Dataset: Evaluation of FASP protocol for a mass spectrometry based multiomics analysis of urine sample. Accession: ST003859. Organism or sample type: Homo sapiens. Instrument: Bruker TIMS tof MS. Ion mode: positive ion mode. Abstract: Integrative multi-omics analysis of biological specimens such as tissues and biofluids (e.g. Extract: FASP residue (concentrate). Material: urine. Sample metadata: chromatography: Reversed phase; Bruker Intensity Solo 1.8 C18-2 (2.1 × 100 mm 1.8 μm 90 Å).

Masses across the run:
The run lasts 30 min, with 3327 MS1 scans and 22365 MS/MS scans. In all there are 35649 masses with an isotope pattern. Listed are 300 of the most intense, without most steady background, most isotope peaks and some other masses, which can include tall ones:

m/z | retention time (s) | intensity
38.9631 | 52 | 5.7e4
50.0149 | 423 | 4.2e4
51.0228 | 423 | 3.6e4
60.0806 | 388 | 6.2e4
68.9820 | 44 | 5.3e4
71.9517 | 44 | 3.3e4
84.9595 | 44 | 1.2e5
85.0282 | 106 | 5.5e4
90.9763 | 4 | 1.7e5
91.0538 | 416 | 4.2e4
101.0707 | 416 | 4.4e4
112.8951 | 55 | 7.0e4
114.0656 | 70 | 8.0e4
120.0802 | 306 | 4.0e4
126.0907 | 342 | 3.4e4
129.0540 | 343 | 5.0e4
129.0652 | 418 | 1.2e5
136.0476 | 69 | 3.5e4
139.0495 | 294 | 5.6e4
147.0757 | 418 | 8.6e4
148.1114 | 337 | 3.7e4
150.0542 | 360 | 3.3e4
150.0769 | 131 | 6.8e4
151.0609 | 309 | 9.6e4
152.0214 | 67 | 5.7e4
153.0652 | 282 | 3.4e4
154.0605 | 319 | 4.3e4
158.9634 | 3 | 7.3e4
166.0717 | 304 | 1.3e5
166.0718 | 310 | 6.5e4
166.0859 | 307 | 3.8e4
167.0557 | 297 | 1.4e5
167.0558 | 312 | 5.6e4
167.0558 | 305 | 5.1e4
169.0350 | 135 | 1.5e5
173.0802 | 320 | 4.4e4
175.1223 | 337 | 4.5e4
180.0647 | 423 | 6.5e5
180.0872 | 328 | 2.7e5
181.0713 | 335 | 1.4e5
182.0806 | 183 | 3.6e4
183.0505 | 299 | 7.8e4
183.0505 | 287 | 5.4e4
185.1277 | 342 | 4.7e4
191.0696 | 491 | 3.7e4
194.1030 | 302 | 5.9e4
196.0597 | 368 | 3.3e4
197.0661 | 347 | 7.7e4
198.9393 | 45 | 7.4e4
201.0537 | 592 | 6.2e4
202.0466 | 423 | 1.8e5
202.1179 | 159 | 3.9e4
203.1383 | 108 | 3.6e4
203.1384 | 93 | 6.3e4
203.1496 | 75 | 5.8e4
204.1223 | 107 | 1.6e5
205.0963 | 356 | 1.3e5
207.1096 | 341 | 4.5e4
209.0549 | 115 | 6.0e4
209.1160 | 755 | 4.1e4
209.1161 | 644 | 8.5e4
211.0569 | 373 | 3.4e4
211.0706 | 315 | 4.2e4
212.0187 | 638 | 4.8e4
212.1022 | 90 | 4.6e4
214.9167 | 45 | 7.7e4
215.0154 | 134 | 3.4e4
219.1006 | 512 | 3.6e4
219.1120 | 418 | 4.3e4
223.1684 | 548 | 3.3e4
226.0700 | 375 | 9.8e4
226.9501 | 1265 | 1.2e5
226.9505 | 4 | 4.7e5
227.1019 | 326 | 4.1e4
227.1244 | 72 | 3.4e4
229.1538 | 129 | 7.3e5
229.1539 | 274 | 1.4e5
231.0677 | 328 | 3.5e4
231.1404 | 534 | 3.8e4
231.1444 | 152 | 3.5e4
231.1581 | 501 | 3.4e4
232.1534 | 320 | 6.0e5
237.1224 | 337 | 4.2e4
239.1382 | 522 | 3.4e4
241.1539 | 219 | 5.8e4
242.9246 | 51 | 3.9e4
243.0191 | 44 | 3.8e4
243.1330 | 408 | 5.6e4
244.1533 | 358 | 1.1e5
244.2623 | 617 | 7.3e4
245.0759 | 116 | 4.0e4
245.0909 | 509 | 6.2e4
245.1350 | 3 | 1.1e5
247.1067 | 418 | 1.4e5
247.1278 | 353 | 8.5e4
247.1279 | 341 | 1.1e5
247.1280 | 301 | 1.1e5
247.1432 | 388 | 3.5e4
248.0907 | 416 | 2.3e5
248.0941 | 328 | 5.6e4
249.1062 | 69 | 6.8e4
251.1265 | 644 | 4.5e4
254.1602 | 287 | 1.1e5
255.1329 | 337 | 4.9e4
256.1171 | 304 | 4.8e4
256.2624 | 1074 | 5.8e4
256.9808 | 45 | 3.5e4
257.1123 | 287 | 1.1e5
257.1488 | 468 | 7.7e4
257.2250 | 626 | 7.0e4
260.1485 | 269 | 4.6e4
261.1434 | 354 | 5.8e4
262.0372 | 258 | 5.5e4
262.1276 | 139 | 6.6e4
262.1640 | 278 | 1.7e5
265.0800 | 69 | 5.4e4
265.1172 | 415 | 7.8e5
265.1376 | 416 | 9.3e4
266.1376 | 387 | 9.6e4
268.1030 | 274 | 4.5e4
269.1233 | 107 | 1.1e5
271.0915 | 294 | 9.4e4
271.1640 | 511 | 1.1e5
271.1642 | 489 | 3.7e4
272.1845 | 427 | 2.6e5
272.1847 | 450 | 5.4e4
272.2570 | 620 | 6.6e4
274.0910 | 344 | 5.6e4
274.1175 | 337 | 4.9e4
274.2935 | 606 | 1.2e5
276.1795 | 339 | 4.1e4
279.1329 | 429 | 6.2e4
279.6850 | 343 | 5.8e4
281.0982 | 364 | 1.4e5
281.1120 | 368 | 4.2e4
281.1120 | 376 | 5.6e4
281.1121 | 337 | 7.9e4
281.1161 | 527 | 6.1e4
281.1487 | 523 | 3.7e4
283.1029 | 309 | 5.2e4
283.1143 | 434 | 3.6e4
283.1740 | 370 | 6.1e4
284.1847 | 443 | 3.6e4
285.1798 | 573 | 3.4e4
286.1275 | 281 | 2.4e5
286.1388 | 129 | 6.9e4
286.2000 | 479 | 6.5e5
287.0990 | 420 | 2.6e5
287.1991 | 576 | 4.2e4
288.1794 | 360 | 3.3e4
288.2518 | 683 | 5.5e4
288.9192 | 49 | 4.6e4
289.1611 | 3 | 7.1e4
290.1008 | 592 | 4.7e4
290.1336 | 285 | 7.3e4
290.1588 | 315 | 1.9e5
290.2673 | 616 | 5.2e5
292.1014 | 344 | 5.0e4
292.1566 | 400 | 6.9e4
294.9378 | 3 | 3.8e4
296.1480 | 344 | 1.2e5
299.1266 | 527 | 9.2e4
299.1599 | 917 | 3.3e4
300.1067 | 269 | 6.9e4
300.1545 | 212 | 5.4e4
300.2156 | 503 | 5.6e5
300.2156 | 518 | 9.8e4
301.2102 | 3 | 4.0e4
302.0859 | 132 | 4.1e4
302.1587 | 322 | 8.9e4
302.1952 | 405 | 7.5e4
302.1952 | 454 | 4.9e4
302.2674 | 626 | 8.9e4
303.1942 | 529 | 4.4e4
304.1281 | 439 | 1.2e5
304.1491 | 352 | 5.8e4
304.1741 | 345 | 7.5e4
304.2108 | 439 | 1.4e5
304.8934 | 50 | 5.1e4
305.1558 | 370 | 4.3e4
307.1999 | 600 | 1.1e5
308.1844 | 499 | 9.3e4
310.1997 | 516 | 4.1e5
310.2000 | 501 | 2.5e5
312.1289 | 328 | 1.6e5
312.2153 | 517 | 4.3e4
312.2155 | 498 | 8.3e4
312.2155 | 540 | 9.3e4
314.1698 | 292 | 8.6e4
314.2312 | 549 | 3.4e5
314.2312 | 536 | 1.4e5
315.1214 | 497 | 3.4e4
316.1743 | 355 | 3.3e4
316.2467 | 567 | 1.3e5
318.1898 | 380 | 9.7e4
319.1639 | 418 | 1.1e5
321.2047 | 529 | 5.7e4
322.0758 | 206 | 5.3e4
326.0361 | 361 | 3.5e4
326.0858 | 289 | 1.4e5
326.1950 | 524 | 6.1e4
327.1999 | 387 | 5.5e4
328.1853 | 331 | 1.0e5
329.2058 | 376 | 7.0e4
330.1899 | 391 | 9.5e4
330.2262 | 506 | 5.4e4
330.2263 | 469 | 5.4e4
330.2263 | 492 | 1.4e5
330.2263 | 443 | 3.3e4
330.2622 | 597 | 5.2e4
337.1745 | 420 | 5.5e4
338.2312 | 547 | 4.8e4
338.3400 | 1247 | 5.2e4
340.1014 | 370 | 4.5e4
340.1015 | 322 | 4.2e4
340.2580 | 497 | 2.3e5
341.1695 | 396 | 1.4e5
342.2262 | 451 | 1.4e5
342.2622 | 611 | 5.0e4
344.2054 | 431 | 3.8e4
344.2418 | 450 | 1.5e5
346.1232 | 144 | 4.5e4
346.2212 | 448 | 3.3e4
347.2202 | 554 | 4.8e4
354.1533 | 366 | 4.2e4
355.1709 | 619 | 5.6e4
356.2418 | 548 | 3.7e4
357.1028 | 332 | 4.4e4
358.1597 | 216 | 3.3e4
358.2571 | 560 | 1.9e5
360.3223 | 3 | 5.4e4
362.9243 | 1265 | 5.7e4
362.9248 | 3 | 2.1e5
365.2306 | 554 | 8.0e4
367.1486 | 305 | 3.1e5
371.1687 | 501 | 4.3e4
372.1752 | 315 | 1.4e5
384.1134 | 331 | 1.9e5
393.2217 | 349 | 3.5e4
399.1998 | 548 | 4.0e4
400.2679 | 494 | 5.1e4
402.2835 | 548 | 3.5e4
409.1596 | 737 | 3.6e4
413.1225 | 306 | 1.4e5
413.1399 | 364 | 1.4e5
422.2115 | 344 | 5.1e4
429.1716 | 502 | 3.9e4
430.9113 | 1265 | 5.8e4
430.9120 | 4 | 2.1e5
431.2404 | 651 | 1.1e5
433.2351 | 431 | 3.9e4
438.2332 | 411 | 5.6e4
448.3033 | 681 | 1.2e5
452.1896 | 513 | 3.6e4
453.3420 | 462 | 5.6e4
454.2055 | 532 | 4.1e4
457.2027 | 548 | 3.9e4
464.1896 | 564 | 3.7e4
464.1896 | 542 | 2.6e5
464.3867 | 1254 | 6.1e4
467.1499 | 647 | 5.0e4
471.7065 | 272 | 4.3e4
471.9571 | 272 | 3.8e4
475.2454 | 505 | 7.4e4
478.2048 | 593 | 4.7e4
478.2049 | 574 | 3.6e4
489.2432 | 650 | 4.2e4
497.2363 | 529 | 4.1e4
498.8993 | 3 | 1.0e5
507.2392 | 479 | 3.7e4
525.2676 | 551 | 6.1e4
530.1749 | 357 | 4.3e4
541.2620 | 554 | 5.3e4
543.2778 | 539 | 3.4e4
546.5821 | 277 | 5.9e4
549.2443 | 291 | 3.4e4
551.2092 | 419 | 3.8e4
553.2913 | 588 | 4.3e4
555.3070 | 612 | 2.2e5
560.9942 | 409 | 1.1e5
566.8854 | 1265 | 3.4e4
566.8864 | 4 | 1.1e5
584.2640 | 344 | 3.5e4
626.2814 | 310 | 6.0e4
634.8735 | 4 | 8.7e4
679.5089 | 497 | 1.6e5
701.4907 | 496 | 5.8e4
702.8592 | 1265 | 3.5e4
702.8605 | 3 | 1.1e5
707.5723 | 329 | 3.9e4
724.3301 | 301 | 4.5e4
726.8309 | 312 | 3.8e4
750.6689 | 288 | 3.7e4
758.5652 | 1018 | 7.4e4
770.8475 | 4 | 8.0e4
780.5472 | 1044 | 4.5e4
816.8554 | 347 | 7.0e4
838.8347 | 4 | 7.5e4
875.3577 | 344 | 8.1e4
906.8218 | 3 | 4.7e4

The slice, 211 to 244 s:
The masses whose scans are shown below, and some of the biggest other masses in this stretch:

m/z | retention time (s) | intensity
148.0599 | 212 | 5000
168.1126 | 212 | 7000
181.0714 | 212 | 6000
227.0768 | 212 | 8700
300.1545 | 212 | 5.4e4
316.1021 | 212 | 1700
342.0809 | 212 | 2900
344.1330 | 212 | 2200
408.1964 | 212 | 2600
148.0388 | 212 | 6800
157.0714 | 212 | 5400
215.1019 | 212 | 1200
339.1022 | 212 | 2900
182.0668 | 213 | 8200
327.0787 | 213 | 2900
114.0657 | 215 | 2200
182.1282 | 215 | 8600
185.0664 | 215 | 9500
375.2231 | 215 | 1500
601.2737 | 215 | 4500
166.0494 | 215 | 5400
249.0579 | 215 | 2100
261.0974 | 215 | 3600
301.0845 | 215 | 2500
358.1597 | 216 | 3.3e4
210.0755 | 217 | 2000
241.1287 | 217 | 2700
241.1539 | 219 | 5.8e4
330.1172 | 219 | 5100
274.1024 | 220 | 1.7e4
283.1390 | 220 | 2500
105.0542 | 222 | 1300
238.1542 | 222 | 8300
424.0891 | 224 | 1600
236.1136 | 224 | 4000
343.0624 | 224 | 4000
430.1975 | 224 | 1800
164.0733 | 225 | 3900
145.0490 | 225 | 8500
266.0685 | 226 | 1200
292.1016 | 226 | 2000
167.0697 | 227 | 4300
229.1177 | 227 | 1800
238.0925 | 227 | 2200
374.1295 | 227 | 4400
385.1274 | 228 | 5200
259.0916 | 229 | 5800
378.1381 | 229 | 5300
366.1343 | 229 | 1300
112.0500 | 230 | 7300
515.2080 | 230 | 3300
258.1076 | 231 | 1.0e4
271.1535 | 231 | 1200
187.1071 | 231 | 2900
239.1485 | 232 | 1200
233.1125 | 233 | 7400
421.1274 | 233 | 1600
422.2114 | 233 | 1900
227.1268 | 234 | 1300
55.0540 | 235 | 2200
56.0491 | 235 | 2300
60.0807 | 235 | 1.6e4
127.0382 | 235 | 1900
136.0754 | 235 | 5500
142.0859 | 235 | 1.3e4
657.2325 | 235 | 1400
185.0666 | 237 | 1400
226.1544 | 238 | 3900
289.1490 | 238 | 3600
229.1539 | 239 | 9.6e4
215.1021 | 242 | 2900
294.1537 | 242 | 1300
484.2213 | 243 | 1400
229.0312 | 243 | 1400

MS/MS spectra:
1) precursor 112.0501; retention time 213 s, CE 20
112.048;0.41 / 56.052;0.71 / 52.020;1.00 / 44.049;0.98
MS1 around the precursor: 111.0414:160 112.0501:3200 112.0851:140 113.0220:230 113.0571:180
Composition C4H6N3O+; not identified further. A better scan would help confirm this. Some main peaks are unassigned, so the spectrum may be mixed.

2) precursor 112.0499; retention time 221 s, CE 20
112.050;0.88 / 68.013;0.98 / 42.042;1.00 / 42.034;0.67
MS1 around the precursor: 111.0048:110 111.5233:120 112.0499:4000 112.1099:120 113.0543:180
Ion C4H6N3O+, likely [M+H]+ of C4H5N3O; structure open.
Peaks: m/z 42.034 C2H4N+; m/z 68.013 C3H2NO+; m/z 112.050 C4H6N3O+ (precursor)
Possible structures for C4H5N3O [M+H]+ (probability): Cytosine, N=c1ccnc(O)[nH]1: 26%; other: 74%

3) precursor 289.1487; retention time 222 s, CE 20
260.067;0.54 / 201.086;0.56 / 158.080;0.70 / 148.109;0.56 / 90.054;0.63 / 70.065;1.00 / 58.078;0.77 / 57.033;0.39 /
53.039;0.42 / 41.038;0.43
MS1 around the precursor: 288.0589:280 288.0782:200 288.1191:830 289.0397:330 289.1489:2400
Small ions: 70.065 C4H8N+, 57.033 C3H5O+, 53.039 C4H5+, 41.038 C3H5+. Commonly read as 70.065 (proline immonium), though other structures fit.

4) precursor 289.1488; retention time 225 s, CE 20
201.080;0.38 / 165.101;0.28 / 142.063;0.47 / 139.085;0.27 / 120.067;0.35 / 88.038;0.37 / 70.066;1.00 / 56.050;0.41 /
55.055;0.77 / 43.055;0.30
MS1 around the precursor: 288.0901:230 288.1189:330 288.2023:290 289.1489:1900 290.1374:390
Small ions: 56.050 C3H6N+.

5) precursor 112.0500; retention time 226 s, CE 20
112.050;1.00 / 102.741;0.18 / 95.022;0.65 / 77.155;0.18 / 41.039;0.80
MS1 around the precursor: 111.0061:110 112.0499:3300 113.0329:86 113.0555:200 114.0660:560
Composition C4H6N3O+; not identified further. A better scan would help confirm this.

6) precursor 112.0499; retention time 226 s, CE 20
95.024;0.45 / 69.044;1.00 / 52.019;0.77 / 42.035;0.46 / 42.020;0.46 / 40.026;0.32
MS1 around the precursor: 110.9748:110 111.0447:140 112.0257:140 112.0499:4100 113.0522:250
Ion C4H6N3O+, likely [M+H]+ of C4H5N3O; structure open. A better scan would help confirm this.
Peaks: m/z 52.019 C3H2N+; m/z 69.044 C3H5N2+; m/z 95.024 C4H3N2O+
Possible structures for C4H5N3O [M+H]+ (probability): Cytosine, N=c1ccnc(O)[nH]1: 38%; 1,3-dihydro-1,3,5-triazepin-2-one, O=C1NC=CN=CN1: 5%; 4-methanimidoyl-1,3-dihydroimidazol-2-one, N=Cc1c[nH]c(=O)[nH]1: 4%; other: 53%

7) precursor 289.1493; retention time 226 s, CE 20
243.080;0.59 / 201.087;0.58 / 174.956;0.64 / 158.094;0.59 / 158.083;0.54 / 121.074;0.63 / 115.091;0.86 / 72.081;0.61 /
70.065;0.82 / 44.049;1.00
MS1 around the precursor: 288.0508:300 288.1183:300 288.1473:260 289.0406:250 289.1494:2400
Small ions: 72.081 C4H10N+, 70.065 C4H8N+, 44.049 C2H6N+. Commonly read as 70.065 (proline immonium), though other structures fit.

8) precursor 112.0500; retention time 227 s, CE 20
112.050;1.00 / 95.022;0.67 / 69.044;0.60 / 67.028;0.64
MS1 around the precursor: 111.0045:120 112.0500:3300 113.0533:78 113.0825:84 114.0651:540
Ion C4H6N3O+, likely [M+H]+ of C4H5N3O; structure open.
Peaks: m/z 67.028 C3H3N2+; m/z 69.044 C3H5N2+; m/z 112.050 C4H6N3O+ (precursor)
Possible structures for C4H5N3O [M+H]+ (probability): Cytosine, N=c1ccnc(O)[nH]1: 16%; other: 84%

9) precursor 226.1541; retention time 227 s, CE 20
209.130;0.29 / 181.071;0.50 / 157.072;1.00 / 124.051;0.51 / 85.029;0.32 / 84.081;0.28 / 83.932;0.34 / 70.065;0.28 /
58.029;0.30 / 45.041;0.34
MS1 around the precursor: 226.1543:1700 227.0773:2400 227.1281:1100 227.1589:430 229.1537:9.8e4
Ion formula probably C11H20N3O2+. Some main peaks are unassigned, so the spectrum may be mixed.

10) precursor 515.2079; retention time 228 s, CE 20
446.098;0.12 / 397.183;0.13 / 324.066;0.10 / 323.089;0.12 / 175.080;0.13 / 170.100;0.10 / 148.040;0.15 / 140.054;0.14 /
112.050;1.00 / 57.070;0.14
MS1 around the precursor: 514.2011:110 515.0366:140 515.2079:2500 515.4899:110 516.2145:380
Small ions: 112.050 C4H6N3O+, 57.070 C4H9+.

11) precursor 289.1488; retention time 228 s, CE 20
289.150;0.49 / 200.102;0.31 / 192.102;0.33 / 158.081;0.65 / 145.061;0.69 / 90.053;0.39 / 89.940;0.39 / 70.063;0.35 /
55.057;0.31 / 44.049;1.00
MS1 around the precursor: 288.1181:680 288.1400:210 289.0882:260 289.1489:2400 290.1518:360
Small ions: 158.081 C7H12NO3+, 44.049 C2H6N+.

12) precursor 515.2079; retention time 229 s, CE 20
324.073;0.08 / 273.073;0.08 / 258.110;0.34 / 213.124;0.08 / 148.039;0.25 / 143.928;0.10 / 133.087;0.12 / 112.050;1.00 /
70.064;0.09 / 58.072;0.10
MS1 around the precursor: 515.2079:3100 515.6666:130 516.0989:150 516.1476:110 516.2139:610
Small ions: 112.050 C4H6N3O+, 70.064 C4H8N+.

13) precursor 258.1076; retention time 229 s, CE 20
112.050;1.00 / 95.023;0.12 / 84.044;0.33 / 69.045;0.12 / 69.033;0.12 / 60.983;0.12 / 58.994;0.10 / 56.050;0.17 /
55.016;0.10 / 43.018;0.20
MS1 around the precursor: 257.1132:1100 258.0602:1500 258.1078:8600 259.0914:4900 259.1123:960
Ion formula probably C10H16N3O5+.
Peaks: m/z 43.018 C2H3O+; m/z 56.050 C3H6N+; m/z 69.033 C4H5O+; m/z 69.045 C3H5N2+; m/z 84.044 C4H6NO+; m/z 95.023 C4H3N2O+; m/z 112.050 C4H6N3O+

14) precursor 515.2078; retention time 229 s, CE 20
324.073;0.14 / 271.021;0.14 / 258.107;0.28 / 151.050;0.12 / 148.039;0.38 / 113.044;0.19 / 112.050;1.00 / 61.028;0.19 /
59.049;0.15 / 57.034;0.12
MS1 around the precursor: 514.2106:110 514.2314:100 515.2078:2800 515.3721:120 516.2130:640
Tentative formulas, best first: C20H31N6O10+ 0.19. Small ions: 112.050 C4H6N3O+, 61.028 C2H5O2+, 59.049 C3H7O+, 57.034 C3H5O+.

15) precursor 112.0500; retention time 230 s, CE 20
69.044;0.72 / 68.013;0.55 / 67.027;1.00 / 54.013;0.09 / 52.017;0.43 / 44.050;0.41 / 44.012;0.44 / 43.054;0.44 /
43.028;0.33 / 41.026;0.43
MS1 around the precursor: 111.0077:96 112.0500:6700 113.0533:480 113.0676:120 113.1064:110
Appears at about the same time as scan 13, which has this ion among its fragments, so it may be a piece broken off in the ion source. From this scan alone: Ion C4H6N3O+, likely [M+H]+ of C4H5N3O; structure open.
Peaks: m/z 44.050 C2H6N+; m/z 52.017 C3H2N+; m/z 68.013 C3H2NO+; m/z 69.044 C3H5N2+
Possible structures for C4H5N3O [M+H]+ (probability): 2-Amino-5-hydroxypyrimidine, Nc1ncc(O)cn1: 16%; Cytosine, N=c1ccnc(O)[nH]1: 5%; other: 79%

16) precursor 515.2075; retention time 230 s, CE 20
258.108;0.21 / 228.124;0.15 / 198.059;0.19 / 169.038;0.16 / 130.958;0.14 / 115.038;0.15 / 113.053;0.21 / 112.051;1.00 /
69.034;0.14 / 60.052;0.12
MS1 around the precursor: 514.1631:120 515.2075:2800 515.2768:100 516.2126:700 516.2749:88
Small ions: 115.038 C5H7O3+, 69.034 C4H5O+.

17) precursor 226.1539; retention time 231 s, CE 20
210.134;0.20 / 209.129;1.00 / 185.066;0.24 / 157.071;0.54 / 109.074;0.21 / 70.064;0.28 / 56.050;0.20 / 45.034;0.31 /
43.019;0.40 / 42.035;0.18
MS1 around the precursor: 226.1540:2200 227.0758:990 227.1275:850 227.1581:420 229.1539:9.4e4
Ion formula probably C11H20N3O2+. A better scan would help confirm this.

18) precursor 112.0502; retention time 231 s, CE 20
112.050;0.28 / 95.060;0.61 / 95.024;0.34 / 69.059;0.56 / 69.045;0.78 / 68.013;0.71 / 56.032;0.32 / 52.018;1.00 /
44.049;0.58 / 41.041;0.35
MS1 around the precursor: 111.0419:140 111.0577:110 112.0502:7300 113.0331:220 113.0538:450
Elutes with scan 13, whose fragments include this mass, so it may be a piece broken off in the ion source. Without that clue: Ion C4H6N3O+, likely [M+H]+ of C4H5N3O; structure open.
Peaks: m/z 44.049 C2H6N+; m/z 52.018 C3H2N+; m/z 68.013 C3H2NO+; m/z 69.045 C3H5N2+; m/z 95.024 C4H3N2O+; m/z 112.050 C4H6N3O+ (precursor)
Possible structures for C4H5N3O [M+H]+ (probability): Cytosine, N=c1ccnc(O)[nH]1: 29%; other: 71%

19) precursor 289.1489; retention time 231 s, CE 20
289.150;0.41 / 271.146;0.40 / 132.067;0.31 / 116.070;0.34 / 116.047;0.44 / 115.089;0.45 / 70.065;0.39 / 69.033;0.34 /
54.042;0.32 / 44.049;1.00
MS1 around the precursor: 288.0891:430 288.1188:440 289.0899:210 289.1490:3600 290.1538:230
Small ions: 116.070 C5H10NO2+, 70.065 C4H8N+, 44.049 C2H6N+. Commonly read as 70.065 (proline immonium), though other structures fit.

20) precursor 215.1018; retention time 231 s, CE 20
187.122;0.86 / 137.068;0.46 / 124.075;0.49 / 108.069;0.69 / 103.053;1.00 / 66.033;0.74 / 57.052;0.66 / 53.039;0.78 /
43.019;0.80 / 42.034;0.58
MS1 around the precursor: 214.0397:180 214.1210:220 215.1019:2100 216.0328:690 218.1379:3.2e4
Small ions: 124.075 C7H10NO+, 66.033 C4H4N+, 42.034 C2H4N+.

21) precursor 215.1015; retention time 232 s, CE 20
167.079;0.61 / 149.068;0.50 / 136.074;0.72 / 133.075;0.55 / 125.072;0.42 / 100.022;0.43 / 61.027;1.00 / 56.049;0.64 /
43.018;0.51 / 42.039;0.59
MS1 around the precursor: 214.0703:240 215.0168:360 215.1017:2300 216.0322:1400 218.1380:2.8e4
Small ions: 56.049 C3H6N+.

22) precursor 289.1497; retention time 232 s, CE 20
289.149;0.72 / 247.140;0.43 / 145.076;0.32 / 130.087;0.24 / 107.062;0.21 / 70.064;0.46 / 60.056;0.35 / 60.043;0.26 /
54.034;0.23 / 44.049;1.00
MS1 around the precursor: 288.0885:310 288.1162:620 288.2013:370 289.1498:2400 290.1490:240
Tentative formulas, best first: C11H21N4O5+ 0.18. Losses from the precursor: C2H2O to 247.140. Small ions: 145.076 C9H9N2+, 70.064 C4H8N+, 54.034 C3H4N+, 44.049 C2H6N+. Commonly read as 70.064 (proline immonium), though other structures fit.

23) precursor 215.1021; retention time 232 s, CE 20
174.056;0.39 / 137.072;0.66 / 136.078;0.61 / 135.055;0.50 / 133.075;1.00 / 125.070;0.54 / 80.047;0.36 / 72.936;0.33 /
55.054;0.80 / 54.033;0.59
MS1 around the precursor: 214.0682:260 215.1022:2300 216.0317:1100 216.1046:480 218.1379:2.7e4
Small ions: 125.070 C6H9N2O+, 55.054 C4H7+.

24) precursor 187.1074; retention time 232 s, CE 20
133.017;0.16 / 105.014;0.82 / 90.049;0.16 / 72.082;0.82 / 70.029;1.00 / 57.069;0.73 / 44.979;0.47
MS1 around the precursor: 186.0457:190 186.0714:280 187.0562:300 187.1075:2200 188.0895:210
Composition C8H15N2O3+; not identified further. A better scan would help confirm this.

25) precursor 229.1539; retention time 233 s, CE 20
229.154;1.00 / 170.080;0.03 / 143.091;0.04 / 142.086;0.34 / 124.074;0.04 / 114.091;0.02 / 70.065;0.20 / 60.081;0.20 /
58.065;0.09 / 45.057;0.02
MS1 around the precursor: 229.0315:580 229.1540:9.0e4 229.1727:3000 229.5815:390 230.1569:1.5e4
[M]+ of C11H21N2O3; best candidate, uncertain: Tmap, CC(C(=O)N1CCCC1C(=O)[O-])[N+](C)(C)C. Likely class: Carboxylic acids and derivatives.
Peaks: m/z 58.065 C3H8N+; m/z 60.081 C3H10N+; m/z 70.065 C4H8N+; m/z 114.091 C6H12NO+; m/z 124.074 C7H10NO+; m/z 142.086 C7H12NO2+; m/z 170.080 C8H12NO3+; m/z 229.154 C11H21N2O3+ (precursor)
Possible structures for C11H20N2O3 [M]+ (probability): Tmap, CC(C(=O)N1CCCC1C(=O)[O-])[N+](C)(C)C: 69%; other: 31%

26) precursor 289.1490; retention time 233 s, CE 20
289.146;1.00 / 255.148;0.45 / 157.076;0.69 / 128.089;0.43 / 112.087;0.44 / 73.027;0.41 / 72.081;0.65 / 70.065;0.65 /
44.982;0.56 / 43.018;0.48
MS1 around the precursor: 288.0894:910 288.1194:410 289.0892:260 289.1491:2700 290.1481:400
Small ions: 72.081 C4H10N+, 70.065 C4H8N+, 43.018 C2H3O+. Commonly read as 70.065 (proline immonium), though other structures fit.

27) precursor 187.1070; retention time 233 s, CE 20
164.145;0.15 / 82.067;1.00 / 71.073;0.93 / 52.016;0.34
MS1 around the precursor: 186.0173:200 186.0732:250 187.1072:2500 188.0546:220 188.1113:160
Composition C8H15N2O3+; not identified further. A better scan would help confirm this.

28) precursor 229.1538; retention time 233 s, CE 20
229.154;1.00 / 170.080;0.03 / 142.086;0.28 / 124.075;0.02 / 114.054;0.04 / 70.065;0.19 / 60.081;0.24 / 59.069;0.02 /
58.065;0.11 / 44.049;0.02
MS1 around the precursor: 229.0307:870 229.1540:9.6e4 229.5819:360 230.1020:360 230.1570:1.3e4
[M]+ of C11H21N2O3; best candidate, uncertain: Tmap, CC(C(=O)N1CCCC1C(=O)[O-])[N+](C)(C)C. Likely class: Carboxylic acids and derivatives.
Peaks: m/z 44.049 C2H6N+; m/z 58.065 C3H8N+; m/z 60.081 C3H10N+; m/z 70.065 C4H8N+; m/z 114.054 C5H8NO2+; m/z 124.075 C7H10NO+; m/z 142.086 C7H12NO2+; m/z 170.080 C8H12NO3+; m/z 229.154 C11H21N2O3+ (precursor)
Possible structures for C11H20N2O3 [M]+ (probability): Tmap, CC(C(=O)N1CCCC1C(=O)[O-])[N+](C)(C)C: 69%; other: 31%

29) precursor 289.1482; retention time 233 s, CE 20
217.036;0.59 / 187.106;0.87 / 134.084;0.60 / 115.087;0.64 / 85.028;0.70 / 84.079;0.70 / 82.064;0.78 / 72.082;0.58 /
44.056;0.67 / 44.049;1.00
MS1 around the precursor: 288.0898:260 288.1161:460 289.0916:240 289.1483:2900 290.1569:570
Small ions: 115.087 C5H11N2O+, 85.028 C4H5O2+, 44.049 C2H6N+.

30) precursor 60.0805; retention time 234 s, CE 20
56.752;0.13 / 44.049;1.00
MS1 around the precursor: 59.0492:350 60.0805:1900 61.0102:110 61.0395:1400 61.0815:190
Ion formula probably C3H10N+. May be an in-source fragment.
Peaks: m/z 44.049 C2H6N+

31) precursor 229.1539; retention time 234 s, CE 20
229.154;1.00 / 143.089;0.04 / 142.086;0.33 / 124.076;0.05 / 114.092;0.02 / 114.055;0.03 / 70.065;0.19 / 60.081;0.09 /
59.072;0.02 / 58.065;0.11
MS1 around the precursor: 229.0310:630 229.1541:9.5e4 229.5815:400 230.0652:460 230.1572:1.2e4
[M]+ of C11H21N2O3; best candidate, uncertain: Tmap, CC(C(=O)N1CCCC1C(=O)[O-])[N+](C)(C)C. Likely class: Carboxylic acids and derivatives.
Peaks: m/z 58.065 C3H8N+; m/z 60.081 C3H10N+; m/z 70.065 C4H8N+; m/z 114.055 C5H8NO2+; m/z 114.092 C6H12NO+; m/z 124.076 C7H10NO+; m/z 142.086 C7H12NO2+; m/z 229.154 C11H21N2O3+ (precursor)
Possible structures for C11H20N2O3 [M]+ (probability): Tmap, CC(C(=O)N1CCCC1C(=O)[O-])[N+](C)(C)C: 69%; other: 31%

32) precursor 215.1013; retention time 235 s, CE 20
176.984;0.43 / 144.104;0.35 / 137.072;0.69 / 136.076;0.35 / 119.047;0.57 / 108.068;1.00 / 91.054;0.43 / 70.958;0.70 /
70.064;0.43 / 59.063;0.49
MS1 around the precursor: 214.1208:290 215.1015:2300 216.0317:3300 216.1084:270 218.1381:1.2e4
Small ions: 70.064 C4H8N+. Commonly read as 70.064 (proline immonium), though other structures fit.

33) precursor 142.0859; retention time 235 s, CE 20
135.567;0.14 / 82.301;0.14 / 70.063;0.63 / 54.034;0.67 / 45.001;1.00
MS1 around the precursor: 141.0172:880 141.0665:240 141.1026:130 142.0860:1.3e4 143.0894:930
Ion formula probably C7H12NO2+. May be an in-source fragment. Some main peaks are unassigned, so the spectrum may be mixed.

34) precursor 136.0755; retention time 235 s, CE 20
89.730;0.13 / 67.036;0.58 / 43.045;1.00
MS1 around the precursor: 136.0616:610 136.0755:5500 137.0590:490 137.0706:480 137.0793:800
Composition C8H10NO+; not identified further. A better scan would help confirm this. Some main peaks are unassigned, so the spectrum may be mixed.

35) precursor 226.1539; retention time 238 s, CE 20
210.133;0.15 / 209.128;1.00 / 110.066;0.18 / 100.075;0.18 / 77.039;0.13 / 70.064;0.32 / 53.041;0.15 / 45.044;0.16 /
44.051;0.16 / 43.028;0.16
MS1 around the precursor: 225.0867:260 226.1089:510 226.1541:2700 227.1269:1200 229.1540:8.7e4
Ion formula probably C11H20N3O2+.
Peaks: m/z 70.064 C4H8N+; m/z 77.039 C6H5+; m/z 100.075 C5H10NO+; m/z 209.128 C11H17N2O2+

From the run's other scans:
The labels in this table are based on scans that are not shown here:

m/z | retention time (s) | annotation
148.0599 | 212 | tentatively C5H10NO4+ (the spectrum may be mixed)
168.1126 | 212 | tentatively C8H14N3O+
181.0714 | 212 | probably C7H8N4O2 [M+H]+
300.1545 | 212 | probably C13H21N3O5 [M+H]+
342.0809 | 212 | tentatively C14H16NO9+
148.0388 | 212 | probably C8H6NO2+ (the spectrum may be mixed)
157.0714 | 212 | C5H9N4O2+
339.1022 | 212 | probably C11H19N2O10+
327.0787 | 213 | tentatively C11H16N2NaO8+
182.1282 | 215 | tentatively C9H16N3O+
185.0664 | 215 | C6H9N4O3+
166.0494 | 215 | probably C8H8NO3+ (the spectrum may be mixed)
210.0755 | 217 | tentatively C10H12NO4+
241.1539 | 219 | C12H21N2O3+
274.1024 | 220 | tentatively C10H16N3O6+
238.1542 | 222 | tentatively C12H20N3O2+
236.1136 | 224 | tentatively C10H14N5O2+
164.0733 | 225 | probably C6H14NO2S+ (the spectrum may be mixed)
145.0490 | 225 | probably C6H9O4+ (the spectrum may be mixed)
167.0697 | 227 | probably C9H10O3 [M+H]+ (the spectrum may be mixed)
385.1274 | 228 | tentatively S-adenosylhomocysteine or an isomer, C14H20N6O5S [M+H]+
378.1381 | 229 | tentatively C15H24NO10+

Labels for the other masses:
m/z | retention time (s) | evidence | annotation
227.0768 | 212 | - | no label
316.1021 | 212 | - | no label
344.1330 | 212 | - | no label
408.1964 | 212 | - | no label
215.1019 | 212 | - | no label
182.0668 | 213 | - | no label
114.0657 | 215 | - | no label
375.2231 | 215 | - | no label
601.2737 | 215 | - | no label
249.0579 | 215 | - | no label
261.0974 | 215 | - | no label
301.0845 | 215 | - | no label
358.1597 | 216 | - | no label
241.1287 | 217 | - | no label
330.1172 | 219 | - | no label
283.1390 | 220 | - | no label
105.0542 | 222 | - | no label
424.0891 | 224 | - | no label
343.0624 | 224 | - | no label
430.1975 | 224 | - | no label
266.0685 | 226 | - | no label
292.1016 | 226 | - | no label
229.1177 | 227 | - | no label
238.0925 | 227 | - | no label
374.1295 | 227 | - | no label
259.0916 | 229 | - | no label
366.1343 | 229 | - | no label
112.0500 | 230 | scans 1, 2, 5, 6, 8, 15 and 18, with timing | C4H6N3O+, probably an in-source fragment of the molecule that gives 258.1076 (tentatively C10H16N3O5+)
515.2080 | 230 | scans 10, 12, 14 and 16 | no label
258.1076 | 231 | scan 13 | tentatively C10H16N3O5+
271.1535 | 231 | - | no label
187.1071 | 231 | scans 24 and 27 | probably C8H15N2O3+
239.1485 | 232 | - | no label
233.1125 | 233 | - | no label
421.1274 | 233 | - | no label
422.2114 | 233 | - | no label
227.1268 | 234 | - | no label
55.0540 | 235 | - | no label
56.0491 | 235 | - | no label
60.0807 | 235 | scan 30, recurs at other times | tentatively C3H10N+ (perhaps background, or a peak's tail)
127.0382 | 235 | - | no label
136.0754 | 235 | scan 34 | probably C8H10NO+ (the spectrum may be mixed)
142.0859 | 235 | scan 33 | tentatively C7H12NO2+ (the spectrum may be mixed)
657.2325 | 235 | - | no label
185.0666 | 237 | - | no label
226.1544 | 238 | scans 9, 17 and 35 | tentatively C11H20N3O2+ (the spectrum may be mixed)
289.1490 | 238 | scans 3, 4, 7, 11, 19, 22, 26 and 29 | no label
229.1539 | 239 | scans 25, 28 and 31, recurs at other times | tentatively Tmap, C11H21N2O3 [M]+ (perhaps background, or a peak's tail)
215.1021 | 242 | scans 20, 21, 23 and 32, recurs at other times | no label (perhaps background, or a peak's tail)
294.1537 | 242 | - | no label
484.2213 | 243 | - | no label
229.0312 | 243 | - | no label